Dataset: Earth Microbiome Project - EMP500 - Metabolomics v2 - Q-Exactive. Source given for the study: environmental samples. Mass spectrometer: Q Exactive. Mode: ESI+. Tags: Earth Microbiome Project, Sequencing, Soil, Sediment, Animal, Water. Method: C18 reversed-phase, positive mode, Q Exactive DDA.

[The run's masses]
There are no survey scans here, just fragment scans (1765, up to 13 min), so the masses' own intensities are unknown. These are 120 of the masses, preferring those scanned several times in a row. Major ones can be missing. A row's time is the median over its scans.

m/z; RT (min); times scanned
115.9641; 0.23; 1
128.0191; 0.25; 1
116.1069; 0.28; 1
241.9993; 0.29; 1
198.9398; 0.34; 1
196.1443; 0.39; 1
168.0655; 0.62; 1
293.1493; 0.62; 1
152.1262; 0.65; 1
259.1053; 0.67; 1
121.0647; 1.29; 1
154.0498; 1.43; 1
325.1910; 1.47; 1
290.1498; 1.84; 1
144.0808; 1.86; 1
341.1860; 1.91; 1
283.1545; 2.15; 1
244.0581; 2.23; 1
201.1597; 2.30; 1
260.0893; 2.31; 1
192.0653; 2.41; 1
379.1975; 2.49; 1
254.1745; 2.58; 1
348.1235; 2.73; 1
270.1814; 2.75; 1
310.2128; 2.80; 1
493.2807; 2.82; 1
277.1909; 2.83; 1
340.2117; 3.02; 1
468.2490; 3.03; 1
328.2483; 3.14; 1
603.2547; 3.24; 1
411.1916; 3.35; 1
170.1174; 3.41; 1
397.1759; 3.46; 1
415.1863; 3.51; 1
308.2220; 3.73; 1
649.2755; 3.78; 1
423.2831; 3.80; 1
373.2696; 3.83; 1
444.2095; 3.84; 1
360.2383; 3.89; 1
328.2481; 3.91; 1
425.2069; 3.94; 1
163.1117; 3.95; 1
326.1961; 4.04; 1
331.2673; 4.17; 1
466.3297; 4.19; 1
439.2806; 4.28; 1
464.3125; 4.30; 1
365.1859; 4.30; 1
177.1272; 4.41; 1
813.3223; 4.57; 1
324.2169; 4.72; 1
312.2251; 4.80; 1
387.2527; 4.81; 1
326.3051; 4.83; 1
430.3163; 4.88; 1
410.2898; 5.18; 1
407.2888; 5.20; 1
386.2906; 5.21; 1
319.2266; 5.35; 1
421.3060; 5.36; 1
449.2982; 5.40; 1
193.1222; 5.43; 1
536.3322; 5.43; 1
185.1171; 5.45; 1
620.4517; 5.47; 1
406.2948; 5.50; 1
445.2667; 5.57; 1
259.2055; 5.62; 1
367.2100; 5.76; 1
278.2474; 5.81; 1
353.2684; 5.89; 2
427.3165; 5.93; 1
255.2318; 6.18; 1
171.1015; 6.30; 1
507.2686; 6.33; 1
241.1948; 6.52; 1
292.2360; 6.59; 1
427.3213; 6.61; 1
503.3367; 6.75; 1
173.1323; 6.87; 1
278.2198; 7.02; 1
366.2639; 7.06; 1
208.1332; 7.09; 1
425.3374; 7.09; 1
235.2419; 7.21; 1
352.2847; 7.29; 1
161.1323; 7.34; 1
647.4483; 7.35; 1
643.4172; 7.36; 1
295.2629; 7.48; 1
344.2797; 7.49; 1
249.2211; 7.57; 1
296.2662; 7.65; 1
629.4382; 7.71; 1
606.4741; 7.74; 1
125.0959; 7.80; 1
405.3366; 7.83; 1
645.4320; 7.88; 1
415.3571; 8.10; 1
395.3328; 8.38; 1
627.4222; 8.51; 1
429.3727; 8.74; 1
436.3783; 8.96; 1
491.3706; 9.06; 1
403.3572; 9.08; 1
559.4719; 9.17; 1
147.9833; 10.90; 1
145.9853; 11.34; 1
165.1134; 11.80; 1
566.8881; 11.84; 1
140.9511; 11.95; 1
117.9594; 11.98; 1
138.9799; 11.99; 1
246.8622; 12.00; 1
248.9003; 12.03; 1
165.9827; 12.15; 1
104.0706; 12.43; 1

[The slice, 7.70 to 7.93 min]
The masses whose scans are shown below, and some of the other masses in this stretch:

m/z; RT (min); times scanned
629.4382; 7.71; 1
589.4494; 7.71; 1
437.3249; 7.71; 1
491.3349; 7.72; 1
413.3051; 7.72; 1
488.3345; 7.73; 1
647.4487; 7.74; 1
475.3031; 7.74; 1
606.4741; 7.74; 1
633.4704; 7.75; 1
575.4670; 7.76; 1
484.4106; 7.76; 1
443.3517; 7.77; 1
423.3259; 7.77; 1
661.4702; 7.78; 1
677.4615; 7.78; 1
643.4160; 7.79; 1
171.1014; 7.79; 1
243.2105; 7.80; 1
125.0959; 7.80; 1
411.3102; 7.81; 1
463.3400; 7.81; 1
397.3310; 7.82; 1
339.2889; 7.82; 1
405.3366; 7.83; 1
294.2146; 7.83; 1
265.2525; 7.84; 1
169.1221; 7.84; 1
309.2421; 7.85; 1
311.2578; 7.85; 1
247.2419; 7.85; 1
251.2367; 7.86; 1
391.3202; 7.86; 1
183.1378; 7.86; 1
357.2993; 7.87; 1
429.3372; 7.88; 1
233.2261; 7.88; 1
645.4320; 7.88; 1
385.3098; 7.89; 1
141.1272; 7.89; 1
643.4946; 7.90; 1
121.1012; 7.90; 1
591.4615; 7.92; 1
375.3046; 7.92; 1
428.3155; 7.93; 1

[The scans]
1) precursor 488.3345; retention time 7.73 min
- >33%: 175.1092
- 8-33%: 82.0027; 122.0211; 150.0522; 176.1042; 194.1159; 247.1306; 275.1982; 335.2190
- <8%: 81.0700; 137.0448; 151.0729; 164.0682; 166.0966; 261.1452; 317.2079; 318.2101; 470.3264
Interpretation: Best ion formula, uncertain: C27H47NNaO5+. This ion alone may not settle the call. Estimated probability 0.54.

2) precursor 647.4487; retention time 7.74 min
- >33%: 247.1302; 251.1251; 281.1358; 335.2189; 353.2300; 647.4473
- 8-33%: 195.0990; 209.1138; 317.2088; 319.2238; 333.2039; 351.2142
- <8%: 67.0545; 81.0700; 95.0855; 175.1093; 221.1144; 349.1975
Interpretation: Best ion formula, uncertain: C36H64NaO8+. This ion alone may not settle the call. Estimated probability 0.84.

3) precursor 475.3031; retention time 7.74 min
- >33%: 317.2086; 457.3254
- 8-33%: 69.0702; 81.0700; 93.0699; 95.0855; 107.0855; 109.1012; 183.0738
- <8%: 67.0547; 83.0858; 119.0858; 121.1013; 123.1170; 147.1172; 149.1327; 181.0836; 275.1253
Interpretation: Assigned ions: 317.2086 C18H30NaO3+, 95.0855 C7H11+. Best ion formula, uncertain: C26H44NaO6+. Estimated probability 0.53.

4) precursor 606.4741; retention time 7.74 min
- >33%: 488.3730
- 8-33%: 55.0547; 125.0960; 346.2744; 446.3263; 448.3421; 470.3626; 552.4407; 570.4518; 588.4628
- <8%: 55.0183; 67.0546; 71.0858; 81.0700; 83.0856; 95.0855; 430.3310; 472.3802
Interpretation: Precursor loses H2O to 588.4628, 2 H2O to 570.4518. Tentative formulas, best first: C36H64NO6+, score 0.84. Top candidate: [M+H]+ of C36H63NO6. Assuming C36H64NO6+: fragments: 588.4628 C36H62NO5+, 570.4518 C36H60NO4+, 552.4407 C36H58NO3+, 488.3730 C30H50NO4+, 448.3421 C27H46NO4+, 125.0960 C8H13O+.

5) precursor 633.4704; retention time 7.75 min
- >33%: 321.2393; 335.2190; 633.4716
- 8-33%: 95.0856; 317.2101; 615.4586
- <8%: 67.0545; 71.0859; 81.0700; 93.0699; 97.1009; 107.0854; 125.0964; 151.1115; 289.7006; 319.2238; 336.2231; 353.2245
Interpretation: Peaks explained: 615.4586 C36H64NaO6+, 335.2190 C18H32NaO4+, 321.2393 C18H34NaO3+, 317.2101 C20H29O3+, 95.0856 C7H11+, 81.0700 C6H9+. C36H66NaO7+; most likely C36H66O7 as [M+Na]+. No structure assigned. Estimated probability 0.81. Likely class: Fatty Acyls.
Possible structures for C36H66O7 [M+Na]+ (probability): CCCCCC=CCC(O)C(O)CCCCCCCC(=O)OOC(=O)CCCCCCCC=CCC(O)CCCCCC (in silico): 0.15; CCCCCCC(O)CC=CCCCCCCCC(=O)OOOC(=O)CCCCCCCC=CCC(O)CCCCCC: 0.06; other: 0.79

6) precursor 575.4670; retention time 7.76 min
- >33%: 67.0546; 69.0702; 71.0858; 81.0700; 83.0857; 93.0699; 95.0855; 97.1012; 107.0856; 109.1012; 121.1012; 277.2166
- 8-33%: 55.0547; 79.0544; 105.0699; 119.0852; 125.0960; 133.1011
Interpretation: Assigned product ions: 109.1012 C8H13+, 95.0855 C7H11+, 93.0699 C7H9+, 81.0700 C6H9+, 69.0702 C5H9+, 67.0546 C5H7+. Best ion formula, uncertain: C36H63O5+.

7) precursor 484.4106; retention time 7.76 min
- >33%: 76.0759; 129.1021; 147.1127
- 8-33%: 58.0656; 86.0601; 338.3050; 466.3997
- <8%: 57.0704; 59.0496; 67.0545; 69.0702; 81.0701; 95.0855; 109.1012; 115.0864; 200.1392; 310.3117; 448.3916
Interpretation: Precursor loses H2O to 466.3997. Peaks explained: 338.3050 C21H40NO2+, 147.1127 C6H15N2O2+, 129.1021 C6H13N2O+, 86.0601 C4H8NO+, 76.0759 C3H10NO+, 58.0656 C3H8N+. C27H54N3O4+; most likely C27H53N3O4 as [M+H]+. No structure assigned. Estimated probability 0.84.

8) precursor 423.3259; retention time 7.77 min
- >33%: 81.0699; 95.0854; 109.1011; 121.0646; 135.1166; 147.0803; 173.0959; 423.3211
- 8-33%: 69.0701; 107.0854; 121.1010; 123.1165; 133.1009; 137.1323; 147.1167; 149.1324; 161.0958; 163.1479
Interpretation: Peaks explained: 147.0803 C10H11O+, 121.0646 C8H9O+, 109.1011 C8H13+. Composition C29H43O2+; not identified further. Estimated probability 0.99. Likely class: Steroids and steroid derivatives.

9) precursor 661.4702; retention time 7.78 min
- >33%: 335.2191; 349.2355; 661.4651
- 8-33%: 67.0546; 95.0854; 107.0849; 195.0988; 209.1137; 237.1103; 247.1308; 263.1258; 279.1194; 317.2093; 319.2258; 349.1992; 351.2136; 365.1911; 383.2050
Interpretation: Low-mass fragments fit 95.0854 C7H11+, 67.0546 C5H7+.

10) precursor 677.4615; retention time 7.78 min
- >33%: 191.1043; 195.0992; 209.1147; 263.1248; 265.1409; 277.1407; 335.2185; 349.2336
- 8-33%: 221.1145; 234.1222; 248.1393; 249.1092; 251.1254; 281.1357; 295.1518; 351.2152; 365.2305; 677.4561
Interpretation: No confident match or formula.

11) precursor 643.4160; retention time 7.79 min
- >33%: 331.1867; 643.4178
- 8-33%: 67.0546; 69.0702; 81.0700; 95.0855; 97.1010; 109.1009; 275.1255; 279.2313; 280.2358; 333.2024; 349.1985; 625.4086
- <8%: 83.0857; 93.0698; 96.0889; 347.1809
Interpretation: Fragment formulas: 331.1867 C18H28NaO4+, 95.0855 C7H11+, 81.0700 C6H9+, 67.0546 C5H7+. Best ion formula, uncertain: C36H60NaO8+. Estimated probability 0.68.

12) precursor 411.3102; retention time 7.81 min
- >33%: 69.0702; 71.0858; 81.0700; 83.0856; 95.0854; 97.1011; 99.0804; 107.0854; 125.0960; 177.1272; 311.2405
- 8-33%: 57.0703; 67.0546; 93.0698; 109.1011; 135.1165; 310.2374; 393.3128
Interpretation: Assigned ions: 81.0700 C6H9+, 69.0702 C5H9+. Best ion formula, uncertain: C24H43O5+. Estimated probability 0.80.

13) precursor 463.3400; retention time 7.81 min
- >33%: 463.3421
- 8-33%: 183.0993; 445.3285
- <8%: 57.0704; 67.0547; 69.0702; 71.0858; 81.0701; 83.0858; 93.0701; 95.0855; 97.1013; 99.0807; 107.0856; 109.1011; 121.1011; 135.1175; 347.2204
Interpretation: Precursor loses H2O to 445.3285. Low-mass fragments fit 95.0855 C7H11+, 93.0701 C7H9+, 81.0701 C6H9+, 69.0702 C5H9+, 67.0547 C5H7+. Tentative formulas, best first: C26H48NaO5+, score 0.09.

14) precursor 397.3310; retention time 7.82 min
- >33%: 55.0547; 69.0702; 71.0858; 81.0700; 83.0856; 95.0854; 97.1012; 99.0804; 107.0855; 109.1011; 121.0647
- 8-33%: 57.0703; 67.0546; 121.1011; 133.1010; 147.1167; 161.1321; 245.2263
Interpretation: Assigned ions: 95.0854 C7H11+, 83.0856 C6H11+, 69.0702 C5H9+. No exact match. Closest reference: MG 16:1 ([M+H]+ 329.2686), shifted by +68.0626 (+C5H8). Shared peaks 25, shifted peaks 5. Likely C24H44O4, observed as [M+H]+. The formula is firmer than the structure.

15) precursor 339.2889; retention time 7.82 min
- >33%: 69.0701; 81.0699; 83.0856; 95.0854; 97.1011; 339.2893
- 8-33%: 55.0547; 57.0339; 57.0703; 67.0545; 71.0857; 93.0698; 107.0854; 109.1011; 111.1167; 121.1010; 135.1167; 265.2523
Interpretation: Assigned ions: 95.0854 C7H11+, 83.0856 C6H11+, 69.0701 C5H9+. Composition C21H39O3+; not identified further. Estimated probability 1.00. Likely class: Glycerolipids.

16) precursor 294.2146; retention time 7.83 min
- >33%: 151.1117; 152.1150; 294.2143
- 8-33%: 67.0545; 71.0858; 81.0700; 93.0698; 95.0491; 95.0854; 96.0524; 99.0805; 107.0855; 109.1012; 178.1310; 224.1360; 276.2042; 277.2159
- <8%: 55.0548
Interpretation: Precursor loses H2O to 276.2042. Composition C18H29O3+; not identified further. The selected precursor is its M+1 isotope peak. Estimated probability 0.98.

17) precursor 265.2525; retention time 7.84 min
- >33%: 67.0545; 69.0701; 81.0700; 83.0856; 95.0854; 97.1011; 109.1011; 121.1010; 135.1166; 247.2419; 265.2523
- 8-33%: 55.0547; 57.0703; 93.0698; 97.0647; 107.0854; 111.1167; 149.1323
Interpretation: Assigned ions: 95.0854 C7H11+, 69.0701 C5H9+. Composition C18H33O+; not identified further. Estimated probability 1.00.

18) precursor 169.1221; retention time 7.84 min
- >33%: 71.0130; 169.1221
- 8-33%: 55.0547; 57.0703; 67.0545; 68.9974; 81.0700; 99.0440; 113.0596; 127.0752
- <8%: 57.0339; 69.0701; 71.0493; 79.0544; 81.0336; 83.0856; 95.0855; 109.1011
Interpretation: Peaks explained: 113.0596 C6H9O2+, 99.0440 C5H7O2+, 81.0700 C6H9+, 71.0130 C3H3O2+, 68.9974 C3HO2+, 67.0545 C5H7+. Composition C10H17O2+; not identified further. Estimated probability 1.00.

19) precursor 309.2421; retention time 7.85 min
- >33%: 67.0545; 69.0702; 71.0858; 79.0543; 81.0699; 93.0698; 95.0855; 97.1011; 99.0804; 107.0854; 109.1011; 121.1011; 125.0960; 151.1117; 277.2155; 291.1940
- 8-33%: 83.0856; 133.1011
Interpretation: Precursor loses CH4O to 277.2155. Tentatively the lipid FA 18:3;O methyl ester (C19H32O3, [M+H]+). Estimated probability 0.63.

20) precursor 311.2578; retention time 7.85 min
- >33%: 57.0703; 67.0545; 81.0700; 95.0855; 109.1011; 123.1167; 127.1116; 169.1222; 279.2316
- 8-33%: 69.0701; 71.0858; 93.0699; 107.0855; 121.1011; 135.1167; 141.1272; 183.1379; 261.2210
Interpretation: Precursor loses CH4O to 279.2316. Fragments: 279.2316 C18H31O2+, 169.1222 C10H17O2+, 109.1011 C8H13+, 95.0855 C7H11+, 81.0700 C6H9+, 57.0703 C4H9+. Probably FA 18:2;O methyl ester, C19H34O3, as [M+H]+. Estimated probability 0.77.

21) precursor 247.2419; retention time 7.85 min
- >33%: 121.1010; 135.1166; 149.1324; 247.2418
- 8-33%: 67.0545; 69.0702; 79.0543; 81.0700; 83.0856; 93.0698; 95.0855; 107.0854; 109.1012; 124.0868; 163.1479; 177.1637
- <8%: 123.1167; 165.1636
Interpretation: Fragment formulas: 149.1324 C11H17+, 107.0854 C8H11+, 93.0698 C7H9+. Composition C18H31+; not identified further. Estimated probability 1.00.

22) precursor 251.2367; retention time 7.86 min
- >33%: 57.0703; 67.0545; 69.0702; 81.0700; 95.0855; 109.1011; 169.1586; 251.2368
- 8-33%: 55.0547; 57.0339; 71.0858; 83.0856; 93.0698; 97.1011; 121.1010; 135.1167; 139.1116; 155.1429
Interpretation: Peaks explained: 169.1586 C11H21O+, 109.1011 C8H13+, 95.0855 C7H11+, 81.0700 C6H9+. C17H31O+; most likely C17H30O as [M+H]+. No structure assigned. Estimated probability 0.85. Likely class: Organooxygen compounds.
Possible structures for C17H30O [M+H]+ (probability): CCCCCCCCC(=O)C=CC1CCCCC1 (in silico): 0.11; other: 0.89

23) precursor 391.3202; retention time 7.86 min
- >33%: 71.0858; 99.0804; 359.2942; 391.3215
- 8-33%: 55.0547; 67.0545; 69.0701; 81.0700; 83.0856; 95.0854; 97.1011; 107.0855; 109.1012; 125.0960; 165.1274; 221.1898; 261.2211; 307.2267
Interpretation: Assigned product ions: 359.2942 C24H39O2+, 99.0804 C6H11O+, 71.0858 C5H11+. Best ion formula, uncertain: C25H43O3+. Estimated probability 0.69.

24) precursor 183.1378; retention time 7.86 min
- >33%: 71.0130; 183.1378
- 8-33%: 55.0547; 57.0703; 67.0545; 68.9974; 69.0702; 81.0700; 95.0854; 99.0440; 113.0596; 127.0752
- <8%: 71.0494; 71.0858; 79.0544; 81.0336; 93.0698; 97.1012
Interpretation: Assigned product ions: 113.0596 C6H9O2+, 99.0440 C5H7O2+, 81.0700 C6H9+, 71.0130 C3H3O2+, 57.0703 C4H9+, 55.0547 C4H7+. Composition C11H19O2+; not identified further. Estimated probability 1.00.

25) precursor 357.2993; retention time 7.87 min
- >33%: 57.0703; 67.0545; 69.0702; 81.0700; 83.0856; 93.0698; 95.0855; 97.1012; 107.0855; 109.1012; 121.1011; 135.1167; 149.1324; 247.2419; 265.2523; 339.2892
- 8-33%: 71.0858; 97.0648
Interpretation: Fragment formulas: 247.2419 C18H31+, 95.0855 C7H11+. [M+H]+ of MG 18:1, C21H40O4. Estimated probability 0.97.

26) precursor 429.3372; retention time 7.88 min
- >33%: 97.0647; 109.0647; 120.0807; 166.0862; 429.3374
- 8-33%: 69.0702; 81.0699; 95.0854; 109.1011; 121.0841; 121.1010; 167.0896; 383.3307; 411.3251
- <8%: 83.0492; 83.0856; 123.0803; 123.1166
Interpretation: Precursor loses CH2O2 to 383.3307. Low-mass fragments fit 166.0862 C9H12NO2+, 120.0807 C8H10N+, 109.0647 C7H9O+, 97.0647 C6H9O+, 95.0854 C7H11+. Often a marker: 120.0807 (phenylalanine immonium); isomers are possible.

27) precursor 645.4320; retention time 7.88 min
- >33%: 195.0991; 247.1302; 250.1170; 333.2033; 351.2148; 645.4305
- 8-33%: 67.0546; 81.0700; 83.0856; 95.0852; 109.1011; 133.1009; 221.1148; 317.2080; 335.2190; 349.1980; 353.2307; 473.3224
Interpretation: Assigned ions: 333.2033 C18H30NaO4+, 247.1302 C13H20NaO3+. C36H62NaO8+; most likely C36H62O8 as [M+Na]+. No structure assigned. Estimated probability 0.89.

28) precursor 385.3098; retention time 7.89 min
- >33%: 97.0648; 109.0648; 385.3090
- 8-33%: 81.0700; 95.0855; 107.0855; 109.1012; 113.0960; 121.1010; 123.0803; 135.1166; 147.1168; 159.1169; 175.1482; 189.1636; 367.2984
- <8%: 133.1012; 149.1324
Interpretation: Peaks explained: 109.0648 C7H9O+, 97.0648 C6H9O+. C26H41O2+; most likely C26H40O2 as [M+H]+. No structure assigned. Estimated probability 0.95. Likely class: Steroids and steroid derivatives.
Possible structures for C26H40O2 [M+H]+ (probability): CC(C=CC(C)(C)O)C1CCC2C3CCC4=CC(=O)CCC4(C)C3CCC12C: 0.10; other: 0.90

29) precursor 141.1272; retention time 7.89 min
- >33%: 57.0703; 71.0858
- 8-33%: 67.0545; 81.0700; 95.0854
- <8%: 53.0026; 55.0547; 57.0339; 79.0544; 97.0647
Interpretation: Assigned product ions: 95.0854 C7H11+, 81.0700 C6H9+, 71.0858 C5H11+, 67.0545 C5H7+, 57.0703 C4H9+. Composition C9H17O+; not identified further. Estimated probability 1.00.

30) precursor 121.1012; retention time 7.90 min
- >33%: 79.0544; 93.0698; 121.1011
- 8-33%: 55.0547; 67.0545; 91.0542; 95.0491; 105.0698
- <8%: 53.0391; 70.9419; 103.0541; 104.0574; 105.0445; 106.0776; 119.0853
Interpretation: Assigned product ions: 93.0698 C7H9+, 91.0542 C7H7+, 79.0544 C6H7+, 67.0545 C5H7+. Composition C9H13+; not identified further. May be an in-source fragment. Estimated probability 1.00.

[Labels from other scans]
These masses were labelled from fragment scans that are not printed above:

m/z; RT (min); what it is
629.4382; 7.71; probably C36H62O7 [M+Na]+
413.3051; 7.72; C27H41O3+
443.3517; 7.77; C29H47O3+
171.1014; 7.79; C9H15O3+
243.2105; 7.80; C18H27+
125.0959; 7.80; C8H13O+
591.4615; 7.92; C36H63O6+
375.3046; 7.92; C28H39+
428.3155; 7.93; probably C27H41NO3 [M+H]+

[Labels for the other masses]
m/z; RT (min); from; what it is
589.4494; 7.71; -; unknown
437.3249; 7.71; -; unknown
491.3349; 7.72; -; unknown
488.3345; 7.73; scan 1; tentatively C27H47NNaO5+
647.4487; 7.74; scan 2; tentatively C36H64NaO8+
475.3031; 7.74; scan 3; tentatively C26H44NaO6+
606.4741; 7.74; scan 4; unknown
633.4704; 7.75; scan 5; probably C36H66O7 [M+Na]+
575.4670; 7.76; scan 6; tentatively C36H63O5+
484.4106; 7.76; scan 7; probably C27H53N3O4 [M+H]+
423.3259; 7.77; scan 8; C29H43O2+
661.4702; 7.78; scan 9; unknown
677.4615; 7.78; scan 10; unknown
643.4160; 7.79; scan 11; tentatively C36H60NaO8+
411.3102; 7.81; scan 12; tentatively C24H43O5+
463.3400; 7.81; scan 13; unknown
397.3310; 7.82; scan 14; probably C24H44O4 [M+H]+
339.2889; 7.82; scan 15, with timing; probably [M+H-H2O]+ of the molecule that gives 357.2993 (MG 18:1)
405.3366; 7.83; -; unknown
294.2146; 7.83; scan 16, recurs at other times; perhaps an isotope peak of C18H29O3+ (perhaps background, or a peak's tail)
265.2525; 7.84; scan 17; C18H33O+
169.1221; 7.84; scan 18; C10H17O2+
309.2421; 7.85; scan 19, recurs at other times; tentatively FA 18:3;O methyl ester, C19H32O3 [M+H]+ (perhaps background, or a peak's tail)
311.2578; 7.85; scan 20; likely FA 18:2;O methyl ester, C19H34O3 [M+H]+
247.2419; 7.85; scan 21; C18H31+
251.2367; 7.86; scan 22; probably C17H30O [M+H]+
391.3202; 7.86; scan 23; tentatively C25H43O3+
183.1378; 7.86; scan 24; C11H19O2+
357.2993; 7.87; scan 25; MG 18:1, C21H40O4 [M+H]+
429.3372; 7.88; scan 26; unknown
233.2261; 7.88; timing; probably [M+H-H2O]+ of the molecule that gives 251.2367 (C17H30O)
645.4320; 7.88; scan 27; probably C36H62O8 [M+Na]+
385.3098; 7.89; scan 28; probably C26H40O2 [M+H]+
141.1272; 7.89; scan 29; C9H17O+
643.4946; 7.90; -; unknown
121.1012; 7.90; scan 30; C9H13+

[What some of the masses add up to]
- At 7.86 min, 2 masses probably come from one molecule, C17H30O: 251.2367 [M+H]+ and 233.2261 [M+H-H2O]+.
- At 7.87 min, 2 masses probably come from one molecule, MG 18:1 (C21H40O4): 357.2993 [M+H]+ and 339.2889 [M+H-H2O]+.